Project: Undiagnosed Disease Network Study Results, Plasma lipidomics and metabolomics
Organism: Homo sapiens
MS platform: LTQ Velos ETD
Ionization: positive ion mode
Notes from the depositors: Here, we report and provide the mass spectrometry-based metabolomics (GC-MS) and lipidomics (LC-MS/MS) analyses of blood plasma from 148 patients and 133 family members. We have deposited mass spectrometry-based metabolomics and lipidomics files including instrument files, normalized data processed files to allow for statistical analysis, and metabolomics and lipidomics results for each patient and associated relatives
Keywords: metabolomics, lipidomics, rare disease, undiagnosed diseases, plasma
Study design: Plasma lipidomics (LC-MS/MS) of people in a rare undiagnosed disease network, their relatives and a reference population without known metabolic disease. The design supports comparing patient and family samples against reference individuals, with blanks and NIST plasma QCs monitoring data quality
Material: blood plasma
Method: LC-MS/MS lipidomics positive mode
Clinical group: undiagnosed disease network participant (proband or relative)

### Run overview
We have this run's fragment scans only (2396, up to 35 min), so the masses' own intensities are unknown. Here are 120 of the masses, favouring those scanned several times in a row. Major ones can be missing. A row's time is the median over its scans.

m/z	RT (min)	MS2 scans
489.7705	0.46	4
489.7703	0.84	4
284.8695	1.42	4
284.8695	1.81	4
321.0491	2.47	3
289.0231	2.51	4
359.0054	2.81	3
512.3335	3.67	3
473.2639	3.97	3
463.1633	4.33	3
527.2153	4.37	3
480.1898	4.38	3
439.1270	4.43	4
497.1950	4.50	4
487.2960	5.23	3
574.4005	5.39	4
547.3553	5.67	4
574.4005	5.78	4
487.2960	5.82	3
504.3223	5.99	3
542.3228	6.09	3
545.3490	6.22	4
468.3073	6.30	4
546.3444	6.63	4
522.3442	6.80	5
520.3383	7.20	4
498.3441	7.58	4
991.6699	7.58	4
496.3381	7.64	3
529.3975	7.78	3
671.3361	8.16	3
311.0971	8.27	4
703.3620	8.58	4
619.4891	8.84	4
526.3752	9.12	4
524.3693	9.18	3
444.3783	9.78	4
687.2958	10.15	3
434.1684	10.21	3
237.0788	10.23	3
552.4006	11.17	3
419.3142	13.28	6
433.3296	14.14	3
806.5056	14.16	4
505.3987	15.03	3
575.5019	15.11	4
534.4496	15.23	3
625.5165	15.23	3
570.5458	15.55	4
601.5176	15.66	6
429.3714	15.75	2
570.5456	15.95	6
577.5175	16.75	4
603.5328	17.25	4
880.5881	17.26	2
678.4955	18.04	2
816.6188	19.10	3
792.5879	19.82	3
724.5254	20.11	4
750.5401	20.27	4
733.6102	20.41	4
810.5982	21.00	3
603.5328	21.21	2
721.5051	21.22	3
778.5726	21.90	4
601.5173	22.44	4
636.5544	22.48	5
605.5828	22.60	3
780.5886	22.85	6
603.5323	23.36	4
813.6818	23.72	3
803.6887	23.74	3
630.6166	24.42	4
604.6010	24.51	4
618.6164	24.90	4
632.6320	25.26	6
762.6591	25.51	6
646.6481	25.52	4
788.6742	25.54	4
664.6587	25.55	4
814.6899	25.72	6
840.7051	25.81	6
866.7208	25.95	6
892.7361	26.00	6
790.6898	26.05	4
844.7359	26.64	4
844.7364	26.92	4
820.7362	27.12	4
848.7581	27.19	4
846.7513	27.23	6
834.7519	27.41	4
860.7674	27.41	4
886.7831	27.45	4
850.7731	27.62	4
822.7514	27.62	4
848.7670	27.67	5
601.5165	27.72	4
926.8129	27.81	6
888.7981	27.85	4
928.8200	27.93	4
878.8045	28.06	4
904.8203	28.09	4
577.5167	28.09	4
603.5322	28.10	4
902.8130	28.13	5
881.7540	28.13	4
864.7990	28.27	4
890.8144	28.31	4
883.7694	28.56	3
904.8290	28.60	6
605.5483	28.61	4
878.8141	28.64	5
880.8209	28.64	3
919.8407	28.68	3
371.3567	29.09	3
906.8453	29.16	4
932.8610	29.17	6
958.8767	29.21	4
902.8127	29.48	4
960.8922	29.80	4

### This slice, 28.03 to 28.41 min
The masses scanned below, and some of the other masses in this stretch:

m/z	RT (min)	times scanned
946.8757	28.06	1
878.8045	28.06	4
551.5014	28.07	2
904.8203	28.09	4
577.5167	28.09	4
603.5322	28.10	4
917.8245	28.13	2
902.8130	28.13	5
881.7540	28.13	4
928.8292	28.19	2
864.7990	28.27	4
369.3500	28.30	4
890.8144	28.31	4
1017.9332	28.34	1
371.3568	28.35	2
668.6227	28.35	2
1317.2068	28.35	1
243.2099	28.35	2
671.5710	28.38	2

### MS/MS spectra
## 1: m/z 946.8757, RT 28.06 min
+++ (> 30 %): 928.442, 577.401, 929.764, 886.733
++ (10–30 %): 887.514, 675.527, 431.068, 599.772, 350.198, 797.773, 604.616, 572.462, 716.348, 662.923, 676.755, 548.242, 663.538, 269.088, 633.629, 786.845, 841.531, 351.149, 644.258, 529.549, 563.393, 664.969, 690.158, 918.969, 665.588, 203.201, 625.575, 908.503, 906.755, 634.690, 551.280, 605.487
Best ion formula, uncertain: C60H116NO6+.

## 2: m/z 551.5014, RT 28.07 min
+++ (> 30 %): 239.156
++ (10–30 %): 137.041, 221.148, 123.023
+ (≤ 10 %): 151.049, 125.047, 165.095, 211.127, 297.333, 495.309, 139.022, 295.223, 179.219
Ion formula C35H67O4+; adduct and structure open. A better scan would help confirm this. Much of the strong signal is not assigned to this ion.

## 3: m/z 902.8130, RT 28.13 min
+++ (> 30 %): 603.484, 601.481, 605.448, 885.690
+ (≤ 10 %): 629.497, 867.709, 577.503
Ion formula C57H108NO6+; adduct and structure open. Much of the strong signal is not assigned to this ion.

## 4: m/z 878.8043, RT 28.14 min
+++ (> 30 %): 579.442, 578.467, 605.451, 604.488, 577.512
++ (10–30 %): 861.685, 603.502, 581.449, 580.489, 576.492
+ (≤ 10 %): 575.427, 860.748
Best ion formula, uncertain: C55H106NO6+. The selected precursor is its M+2 isotope peak.

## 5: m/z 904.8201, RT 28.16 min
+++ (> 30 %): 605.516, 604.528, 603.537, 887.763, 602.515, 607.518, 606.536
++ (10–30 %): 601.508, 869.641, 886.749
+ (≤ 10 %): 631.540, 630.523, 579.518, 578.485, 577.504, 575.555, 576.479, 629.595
Best ion formula, uncertain: C57H108NO6+. The selected precursor is its M+2 isotope peak.

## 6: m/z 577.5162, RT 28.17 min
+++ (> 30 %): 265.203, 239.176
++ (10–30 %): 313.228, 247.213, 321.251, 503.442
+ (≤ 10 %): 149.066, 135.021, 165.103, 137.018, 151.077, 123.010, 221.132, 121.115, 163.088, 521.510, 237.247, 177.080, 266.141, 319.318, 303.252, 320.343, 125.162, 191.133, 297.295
Best ion formula, uncertain: C37H69O4+. A better scan would help confirm this. Much of the strong signal is not assigned to this ion.

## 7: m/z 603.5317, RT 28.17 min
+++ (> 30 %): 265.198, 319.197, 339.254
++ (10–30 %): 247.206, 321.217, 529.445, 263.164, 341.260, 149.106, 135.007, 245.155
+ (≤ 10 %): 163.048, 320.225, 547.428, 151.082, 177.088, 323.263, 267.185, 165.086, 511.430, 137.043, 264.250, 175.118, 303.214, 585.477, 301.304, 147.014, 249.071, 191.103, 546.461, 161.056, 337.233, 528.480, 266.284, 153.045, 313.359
Ion formula C39H71O4+; adduct and structure open. A better scan would help confirm this.

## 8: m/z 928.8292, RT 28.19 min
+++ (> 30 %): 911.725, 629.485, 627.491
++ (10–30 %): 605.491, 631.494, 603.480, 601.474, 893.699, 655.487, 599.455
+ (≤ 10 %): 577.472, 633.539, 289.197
Best ion formula, uncertain: C59H110NO6+. Much of the strong signal is not assigned to this ion.

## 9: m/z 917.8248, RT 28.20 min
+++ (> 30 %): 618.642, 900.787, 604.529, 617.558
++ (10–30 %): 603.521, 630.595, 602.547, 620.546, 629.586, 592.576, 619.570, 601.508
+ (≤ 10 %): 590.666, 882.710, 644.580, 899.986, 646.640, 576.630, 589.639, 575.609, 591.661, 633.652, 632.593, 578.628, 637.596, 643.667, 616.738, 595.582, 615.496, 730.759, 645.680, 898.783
Best ion formula, uncertain: C57H109N2O6+. Another ion of the same compound would help confirm this.
Peaks:
589.639 = C40H81N2+
601.508 = C38H67NO4+•
603.521 = C38H69NO4+•
604.529 = C38H70NO4+
620.546 = C38H72N2O4+•
629.586 = C42H77O3+
630.595 = C42H78O3+•
633.652 = C43H85O2+
644.580 = C38H78NO6+

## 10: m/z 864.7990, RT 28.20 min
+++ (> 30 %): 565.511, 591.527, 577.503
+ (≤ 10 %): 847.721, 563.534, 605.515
Best ion formula, uncertain: C54H106NO6+. A better scan would help confirm this.

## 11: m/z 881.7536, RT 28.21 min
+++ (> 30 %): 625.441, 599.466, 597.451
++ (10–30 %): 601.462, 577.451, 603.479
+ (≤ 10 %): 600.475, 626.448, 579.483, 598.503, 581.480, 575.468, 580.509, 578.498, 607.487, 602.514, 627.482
Ion formula C55H102NaO6+; adduct and structure open. A better scan would help confirm this.

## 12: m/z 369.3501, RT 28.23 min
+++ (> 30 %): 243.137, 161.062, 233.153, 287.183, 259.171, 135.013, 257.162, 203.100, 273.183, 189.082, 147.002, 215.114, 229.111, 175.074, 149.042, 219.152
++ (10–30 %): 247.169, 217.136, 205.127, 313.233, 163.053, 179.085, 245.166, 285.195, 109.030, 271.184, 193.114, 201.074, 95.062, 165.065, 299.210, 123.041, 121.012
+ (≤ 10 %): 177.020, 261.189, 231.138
Ion formula C27H45+; adduct and structure open. A better scan would help confirm this. Much of the strong signal is not assigned to this ion.

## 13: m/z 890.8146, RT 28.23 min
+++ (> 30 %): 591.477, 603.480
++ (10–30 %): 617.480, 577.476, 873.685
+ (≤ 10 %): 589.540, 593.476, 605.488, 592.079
Best ion formula, uncertain: C56H108NO6+. A better scan would help confirm this. Much of the strong signal is not assigned to this ion.

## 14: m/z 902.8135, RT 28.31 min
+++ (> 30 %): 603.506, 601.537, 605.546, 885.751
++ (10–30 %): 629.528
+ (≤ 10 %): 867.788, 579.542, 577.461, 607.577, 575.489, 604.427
Ion formula C57H108NO6+; adduct and structure open. A better scan would help confirm this. Much of the strong signal is not assigned to this ion.

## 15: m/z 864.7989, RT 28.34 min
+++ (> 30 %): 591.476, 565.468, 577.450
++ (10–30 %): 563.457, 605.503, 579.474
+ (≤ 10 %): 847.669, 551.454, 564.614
Ion formula C54H106NO6+; adduct and structure open. A better scan would help confirm this. Much of the strong signal is not assigned to this ion.

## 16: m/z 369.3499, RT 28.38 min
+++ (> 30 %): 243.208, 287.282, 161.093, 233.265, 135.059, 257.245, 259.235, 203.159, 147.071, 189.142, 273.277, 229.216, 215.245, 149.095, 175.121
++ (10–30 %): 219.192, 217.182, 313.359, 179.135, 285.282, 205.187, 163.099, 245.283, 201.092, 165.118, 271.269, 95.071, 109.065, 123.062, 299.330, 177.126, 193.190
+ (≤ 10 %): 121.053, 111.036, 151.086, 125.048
Best ion formula, uncertain: C27H45+. A better scan would help confirm this. Much of the strong signal is not assigned to this ion.

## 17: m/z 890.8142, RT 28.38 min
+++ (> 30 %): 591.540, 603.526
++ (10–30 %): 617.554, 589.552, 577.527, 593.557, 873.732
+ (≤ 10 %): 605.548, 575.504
Ion formula C56H108NO6+; adduct and structure open. A better scan would help confirm this.

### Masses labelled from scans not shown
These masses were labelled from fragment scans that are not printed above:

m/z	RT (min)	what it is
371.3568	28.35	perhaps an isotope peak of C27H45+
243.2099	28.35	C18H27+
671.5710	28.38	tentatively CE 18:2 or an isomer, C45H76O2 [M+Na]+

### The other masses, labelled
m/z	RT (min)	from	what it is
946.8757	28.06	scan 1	tentatively C60H116NO6+
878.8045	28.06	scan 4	perhaps an isotope peak of C55H106NO6+
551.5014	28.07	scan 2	probably C35H67O4+ (the spectrum may be mixed)
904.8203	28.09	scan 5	perhaps an isotope peak of C57H108NO6+
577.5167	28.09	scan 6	tentatively C37H69O4+ (the spectrum may be mixed)
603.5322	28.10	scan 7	probably C39H71O4+
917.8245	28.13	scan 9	tentatively C57H109N2O6+
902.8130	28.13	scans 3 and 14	probably C57H108NO6+ (the spectrum may be mixed)
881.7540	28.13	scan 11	probably C55H102NaO6+
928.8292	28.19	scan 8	tentatively C59H110NO6+ (the spectrum may be mixed)
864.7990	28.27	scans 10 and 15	tentatively C54H106NO6+
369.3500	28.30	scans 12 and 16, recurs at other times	probably C27H45+ (the spectrum may be mixed) (perhaps background, or a peak's tail)
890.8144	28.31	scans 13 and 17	tentatively C56H108NO6+ (the spectrum may be mixed)
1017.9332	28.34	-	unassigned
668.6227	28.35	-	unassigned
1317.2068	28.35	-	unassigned